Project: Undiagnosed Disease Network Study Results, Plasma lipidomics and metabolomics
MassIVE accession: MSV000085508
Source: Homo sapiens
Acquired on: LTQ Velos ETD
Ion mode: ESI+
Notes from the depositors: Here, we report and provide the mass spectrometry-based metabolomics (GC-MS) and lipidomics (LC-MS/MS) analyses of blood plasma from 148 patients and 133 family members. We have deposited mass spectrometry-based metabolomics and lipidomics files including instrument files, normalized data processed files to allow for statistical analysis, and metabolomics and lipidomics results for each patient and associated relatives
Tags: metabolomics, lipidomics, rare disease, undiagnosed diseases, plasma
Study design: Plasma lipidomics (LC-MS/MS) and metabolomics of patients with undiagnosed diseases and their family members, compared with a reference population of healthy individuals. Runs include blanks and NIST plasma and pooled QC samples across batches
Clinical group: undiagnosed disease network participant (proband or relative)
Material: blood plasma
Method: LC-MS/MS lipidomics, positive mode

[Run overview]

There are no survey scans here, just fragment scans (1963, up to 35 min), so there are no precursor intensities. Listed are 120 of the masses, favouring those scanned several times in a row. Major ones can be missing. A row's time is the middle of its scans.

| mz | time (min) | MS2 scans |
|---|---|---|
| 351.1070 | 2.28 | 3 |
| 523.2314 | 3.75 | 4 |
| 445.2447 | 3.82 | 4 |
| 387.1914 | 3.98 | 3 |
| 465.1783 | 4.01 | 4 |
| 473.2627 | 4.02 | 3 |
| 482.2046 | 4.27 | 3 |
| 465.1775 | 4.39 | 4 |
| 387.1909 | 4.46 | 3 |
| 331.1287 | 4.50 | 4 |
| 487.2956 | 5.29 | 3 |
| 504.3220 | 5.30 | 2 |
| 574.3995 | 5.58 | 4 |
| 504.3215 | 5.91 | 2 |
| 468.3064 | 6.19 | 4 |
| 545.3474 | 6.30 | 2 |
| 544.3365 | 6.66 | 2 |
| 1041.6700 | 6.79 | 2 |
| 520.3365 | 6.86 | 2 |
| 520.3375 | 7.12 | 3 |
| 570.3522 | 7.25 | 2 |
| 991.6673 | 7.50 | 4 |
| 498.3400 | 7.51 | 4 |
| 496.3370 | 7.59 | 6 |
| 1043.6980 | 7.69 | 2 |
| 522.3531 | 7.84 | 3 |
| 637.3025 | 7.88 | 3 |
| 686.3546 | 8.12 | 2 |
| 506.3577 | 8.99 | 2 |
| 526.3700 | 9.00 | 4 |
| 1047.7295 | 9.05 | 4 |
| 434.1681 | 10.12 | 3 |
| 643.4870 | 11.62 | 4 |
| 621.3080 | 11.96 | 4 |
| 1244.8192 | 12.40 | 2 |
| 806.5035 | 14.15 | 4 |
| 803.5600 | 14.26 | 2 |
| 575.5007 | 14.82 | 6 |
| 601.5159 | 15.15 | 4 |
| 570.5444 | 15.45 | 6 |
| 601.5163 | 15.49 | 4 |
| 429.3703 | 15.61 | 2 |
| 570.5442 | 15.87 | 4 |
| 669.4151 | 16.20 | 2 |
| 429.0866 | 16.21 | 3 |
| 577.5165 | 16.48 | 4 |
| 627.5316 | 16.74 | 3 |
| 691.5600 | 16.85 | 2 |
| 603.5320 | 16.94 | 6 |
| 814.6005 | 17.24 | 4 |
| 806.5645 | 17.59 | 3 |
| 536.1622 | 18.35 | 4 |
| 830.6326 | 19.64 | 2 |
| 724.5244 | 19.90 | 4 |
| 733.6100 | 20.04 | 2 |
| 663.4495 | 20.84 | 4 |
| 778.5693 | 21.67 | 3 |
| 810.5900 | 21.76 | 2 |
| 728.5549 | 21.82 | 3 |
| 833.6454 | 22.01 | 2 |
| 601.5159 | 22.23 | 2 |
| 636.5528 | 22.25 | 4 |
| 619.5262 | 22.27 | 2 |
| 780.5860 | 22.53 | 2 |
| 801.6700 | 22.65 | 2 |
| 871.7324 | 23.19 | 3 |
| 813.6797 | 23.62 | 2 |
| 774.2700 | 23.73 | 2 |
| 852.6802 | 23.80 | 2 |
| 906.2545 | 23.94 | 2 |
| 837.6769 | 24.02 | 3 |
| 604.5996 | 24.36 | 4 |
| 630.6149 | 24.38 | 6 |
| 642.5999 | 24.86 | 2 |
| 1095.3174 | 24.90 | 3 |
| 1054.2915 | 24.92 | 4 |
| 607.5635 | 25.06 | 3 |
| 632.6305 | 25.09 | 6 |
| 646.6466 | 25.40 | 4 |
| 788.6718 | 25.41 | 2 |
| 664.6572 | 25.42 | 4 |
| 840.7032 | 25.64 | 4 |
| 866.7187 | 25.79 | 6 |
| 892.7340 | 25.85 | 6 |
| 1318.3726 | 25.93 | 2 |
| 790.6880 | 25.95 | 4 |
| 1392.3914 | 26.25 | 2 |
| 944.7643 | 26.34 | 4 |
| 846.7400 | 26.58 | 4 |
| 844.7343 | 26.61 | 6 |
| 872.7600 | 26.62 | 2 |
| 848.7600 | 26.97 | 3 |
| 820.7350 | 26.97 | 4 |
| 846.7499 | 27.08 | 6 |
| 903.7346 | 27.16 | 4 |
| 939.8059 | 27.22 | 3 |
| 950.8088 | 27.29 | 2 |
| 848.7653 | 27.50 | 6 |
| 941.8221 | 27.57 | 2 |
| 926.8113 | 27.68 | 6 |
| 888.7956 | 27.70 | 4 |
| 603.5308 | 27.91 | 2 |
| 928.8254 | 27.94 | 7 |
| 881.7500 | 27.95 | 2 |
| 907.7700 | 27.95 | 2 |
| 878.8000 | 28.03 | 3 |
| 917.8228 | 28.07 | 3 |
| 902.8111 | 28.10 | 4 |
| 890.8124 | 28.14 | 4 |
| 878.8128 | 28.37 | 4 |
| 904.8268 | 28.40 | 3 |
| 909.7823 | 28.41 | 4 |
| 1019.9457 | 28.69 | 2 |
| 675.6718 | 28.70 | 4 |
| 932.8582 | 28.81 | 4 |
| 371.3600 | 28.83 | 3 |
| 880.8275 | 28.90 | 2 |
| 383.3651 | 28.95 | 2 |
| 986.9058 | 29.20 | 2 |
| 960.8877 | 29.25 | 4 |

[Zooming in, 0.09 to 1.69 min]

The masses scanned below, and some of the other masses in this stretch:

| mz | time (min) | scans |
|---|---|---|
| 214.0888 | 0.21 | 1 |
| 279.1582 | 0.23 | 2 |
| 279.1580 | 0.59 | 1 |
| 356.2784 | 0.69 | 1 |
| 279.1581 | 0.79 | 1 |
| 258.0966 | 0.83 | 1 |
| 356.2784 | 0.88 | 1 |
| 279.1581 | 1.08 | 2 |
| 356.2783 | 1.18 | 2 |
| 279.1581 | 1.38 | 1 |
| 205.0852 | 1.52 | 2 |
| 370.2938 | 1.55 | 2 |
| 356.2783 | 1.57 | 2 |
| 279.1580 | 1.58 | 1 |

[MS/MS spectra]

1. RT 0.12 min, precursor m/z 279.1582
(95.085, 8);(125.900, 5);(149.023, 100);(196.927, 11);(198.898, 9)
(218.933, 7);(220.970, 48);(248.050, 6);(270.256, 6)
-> Ion C16H23O4+, likely [M+H]+ of C16H22O4; structure open. (p = 0.93). Class: Benzene and substituted derivatives.
Assigned peaks:
m/z 95.085 C7H11+ (C9H12O4 lost)
m/z 149.023 C8H5O3+ (C8H18O lost)

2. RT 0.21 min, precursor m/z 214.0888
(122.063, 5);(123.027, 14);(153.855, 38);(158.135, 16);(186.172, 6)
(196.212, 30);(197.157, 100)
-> Best ion formula, uncertain: C10H16NO2S+. A better scan would help confirm this. Some main peaks are unassigned, so the spectrum may be mixed.

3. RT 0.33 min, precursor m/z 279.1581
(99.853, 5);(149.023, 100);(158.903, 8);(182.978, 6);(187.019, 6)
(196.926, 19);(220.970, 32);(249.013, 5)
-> Ion C16H23O4+, likely [M+H]+ of C16H22O4; structure open. (p = 0.94). Class: Benzene and substituted derivatives.
Assigned peaks:
m/z 149.023 C8H5O3+ (C8H18O lost)

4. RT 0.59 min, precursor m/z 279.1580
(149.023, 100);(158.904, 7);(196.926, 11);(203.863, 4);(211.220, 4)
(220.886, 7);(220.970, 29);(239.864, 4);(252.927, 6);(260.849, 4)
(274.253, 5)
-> Ion C16H23O4+, likely [M+H]+ of C16H22O4; structure open. (p = 0.72). Class: Benzene and substituted derivatives. A better scan would help confirm this.
Assigned peaks:
m/z 149.023 C8H5O3+ (C8H18O lost)
Possible structures for C16H22O4 [M+H]+ (probability):
Dibutyl phthalate, CCCCOC(=O)c1ccccc1C(=O)OCCCC 25%
Diisobutyl phthalate, CC(C)COC(=O)c1ccccc1C(=O)OCC(C)C 7%
Octyl hydrogen phthalate, CCCCCCCCOC(=O)c1ccccc1C(=O)O 5%
not listed 63%

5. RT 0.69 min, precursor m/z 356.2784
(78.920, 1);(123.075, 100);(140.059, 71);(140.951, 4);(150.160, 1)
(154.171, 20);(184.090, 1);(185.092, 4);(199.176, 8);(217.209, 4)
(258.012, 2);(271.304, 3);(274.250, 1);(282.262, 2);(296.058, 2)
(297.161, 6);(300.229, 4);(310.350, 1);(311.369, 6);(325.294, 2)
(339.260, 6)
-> Best ion formula, uncertain: C20H38NO4+. A better scan would help confirm this. Some main peaks are unassigned, so the spectrum may be mixed.

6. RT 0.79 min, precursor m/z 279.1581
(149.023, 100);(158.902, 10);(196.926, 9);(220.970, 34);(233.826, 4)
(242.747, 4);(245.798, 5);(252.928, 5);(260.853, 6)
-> Ion C16H23O4+, likely [M+H]+ of C16H22O4; structure open. (p = 0.94). Class: Benzene and substituted derivatives.
Assigned peaks:
m/z 149.023 C8H5O3+ (C8H18O lost)

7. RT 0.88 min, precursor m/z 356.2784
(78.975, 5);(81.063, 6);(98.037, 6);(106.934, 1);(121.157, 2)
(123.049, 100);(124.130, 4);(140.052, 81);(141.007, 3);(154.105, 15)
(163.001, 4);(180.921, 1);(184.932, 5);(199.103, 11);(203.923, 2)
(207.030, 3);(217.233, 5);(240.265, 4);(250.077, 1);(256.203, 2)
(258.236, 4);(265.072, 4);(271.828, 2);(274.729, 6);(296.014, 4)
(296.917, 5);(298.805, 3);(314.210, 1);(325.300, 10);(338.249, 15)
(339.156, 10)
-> Best ion formula, uncertain: C20H38NO4+. A better scan would help confirm this. Some main peaks are unassigned, so the spectrum may be mixed.

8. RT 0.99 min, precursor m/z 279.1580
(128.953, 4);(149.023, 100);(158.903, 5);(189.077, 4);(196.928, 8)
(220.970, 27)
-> Ion C16H23O4+, likely [M+H]+ of C16H22O4; structure open. (p = 0.95). Class: Benzene and substituted derivatives.
Assigned peaks:
m/z 149.023 C8H5O3+ (C8H18O lost)

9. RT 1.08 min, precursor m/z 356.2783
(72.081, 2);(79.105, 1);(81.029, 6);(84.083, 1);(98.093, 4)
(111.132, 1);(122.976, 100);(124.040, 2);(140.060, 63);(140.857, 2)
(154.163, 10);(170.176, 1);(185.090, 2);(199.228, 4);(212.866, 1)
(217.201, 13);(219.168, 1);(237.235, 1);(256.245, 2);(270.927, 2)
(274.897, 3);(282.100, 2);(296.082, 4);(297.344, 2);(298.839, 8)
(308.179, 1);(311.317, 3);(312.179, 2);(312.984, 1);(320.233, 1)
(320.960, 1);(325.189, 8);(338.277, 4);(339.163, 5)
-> Best ion formula, uncertain: C20H38NO4+. A better scan would help confirm this. Some main peaks are unassigned, so the spectrum may be mixed.

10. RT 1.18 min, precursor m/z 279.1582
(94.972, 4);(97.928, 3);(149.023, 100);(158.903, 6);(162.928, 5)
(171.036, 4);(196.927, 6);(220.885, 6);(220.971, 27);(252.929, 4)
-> Ion C16H23O4+, likely [M+H]+ of C16H22O4; structure open. (p = 0.94). Class: Benzene and substituted derivatives.
Assigned peaks:
m/z 149.023 C8H5O3+ (C8H18O lost)

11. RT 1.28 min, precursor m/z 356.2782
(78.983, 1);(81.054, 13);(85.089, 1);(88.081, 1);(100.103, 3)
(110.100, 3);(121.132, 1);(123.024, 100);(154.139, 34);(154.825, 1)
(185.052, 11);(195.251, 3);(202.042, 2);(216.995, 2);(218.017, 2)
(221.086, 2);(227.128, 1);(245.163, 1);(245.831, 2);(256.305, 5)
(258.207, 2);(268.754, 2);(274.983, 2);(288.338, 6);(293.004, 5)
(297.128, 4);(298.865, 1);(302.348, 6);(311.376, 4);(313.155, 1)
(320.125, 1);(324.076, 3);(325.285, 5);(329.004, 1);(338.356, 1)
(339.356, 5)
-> Best ion formula, uncertain: C20H38NO4+. A better scan would help confirm this.

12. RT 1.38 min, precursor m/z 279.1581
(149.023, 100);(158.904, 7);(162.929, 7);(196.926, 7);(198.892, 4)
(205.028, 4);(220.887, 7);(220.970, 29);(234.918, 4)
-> Ion C16H23O4+, likely [M+H]+ of C16H22O4; structure open. (p = 0.94). Class: Benzene and substituted derivatives.
Assigned peaks:
m/z 149.023 C8H5O3+ (C8H18O lost)

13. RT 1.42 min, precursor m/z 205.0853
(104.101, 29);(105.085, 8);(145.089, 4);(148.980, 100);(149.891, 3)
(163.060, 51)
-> Best ion formula, uncertain: C12H13O3+. A better scan would help confirm this. Some main peaks are unassigned, so the spectrum may be mixed.

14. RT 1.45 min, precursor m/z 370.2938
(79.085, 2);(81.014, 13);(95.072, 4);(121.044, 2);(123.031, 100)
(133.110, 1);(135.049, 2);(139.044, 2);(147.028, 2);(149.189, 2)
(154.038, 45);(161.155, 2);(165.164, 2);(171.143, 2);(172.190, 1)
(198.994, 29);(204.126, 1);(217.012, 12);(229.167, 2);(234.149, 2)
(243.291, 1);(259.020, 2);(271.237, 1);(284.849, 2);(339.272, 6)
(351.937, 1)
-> Best ion formula, uncertain: C21H40NO4+. A better scan would help confirm this. (p = 0.70).
Assigned peaks:
m/z 123.031 C6H5NO2+•

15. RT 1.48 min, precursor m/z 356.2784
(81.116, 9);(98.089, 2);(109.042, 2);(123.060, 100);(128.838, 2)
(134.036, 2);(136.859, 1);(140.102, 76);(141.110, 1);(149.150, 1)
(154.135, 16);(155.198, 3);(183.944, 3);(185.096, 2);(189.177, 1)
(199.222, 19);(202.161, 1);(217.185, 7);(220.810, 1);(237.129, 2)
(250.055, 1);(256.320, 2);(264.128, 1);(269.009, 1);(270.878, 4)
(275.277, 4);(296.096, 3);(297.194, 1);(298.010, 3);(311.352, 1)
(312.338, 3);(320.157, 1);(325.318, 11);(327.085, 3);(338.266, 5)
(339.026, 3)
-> Best ion formula, uncertain: C20H38NO4+. A better scan would help confirm this. Some main peaks are unassigned, so the spectrum may be mixed.

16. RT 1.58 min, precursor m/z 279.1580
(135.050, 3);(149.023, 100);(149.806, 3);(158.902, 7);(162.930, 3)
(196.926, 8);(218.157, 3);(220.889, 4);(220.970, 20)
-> Ion C16H23O4+, likely [M+H]+ of C16H22O4; structure open. (p = 0.95). Class: Benzene and substituted derivatives.
Assigned peaks:
m/z 149.023 C8H5O3+ (C8H18O lost)

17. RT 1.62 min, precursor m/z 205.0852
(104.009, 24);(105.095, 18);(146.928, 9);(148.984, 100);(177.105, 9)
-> Likely inorganic or metal-containing ion. A better scan would help confirm this. (p = 0.78)

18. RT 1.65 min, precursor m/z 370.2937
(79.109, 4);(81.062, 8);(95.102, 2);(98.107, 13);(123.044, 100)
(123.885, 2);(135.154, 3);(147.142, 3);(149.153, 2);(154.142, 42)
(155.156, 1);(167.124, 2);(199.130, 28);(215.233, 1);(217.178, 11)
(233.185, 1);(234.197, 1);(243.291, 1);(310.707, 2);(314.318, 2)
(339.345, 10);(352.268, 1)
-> Best ion formula, uncertain: C21H40NO4+. (p = 0.76).
Assigned peaks:
m/z 123.044 C7H7O2+

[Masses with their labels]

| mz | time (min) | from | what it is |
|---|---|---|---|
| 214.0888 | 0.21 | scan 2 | tentatively C10H16NO2S+ (the spectrum may be mixed) |
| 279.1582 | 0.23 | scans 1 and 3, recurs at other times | probably C16H22O4 [M+H]+ (perhaps background, or a peak's tail) |
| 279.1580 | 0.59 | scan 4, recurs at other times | probably C16H22O4 [M+H]+ (perhaps background, or a peak's tail) |
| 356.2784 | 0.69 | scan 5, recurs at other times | tentatively C20H38NO4+ (the spectrum may be mixed) (perhaps background, or a peak's tail) |
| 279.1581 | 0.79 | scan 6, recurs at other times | probably C16H22O4 [M+H]+ (perhaps background, or a peak's tail) |
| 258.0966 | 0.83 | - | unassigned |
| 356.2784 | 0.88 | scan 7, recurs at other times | tentatively C20H38NO4+ (the spectrum may be mixed) (perhaps background, or a peak's tail) |
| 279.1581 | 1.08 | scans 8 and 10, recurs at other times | probably C16H22O4 [M+H]+ (perhaps background, or a peak's tail) |
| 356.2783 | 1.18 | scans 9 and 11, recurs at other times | tentatively C20H38NO4+ (the spectrum may be mixed) (perhaps background, or a peak's tail) |
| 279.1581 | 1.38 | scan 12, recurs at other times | probably C16H22O4 [M+H]+ (perhaps background, or a peak's tail) |
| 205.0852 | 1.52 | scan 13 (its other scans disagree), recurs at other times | tentatively C12H13O3+ (the spectrum may be mixed) (perhaps background, or a peak's tail) |
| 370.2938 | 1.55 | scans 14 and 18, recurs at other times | tentatively C21H40NO4+ (perhaps background, or a peak's tail) |
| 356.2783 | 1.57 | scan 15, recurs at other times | tentatively C20H38NO4+ (the spectrum may be mixed) (perhaps background, or a peak's tail) |
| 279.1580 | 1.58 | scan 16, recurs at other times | probably C16H22O4 [M+H]+ (perhaps background, or a peak's tail) |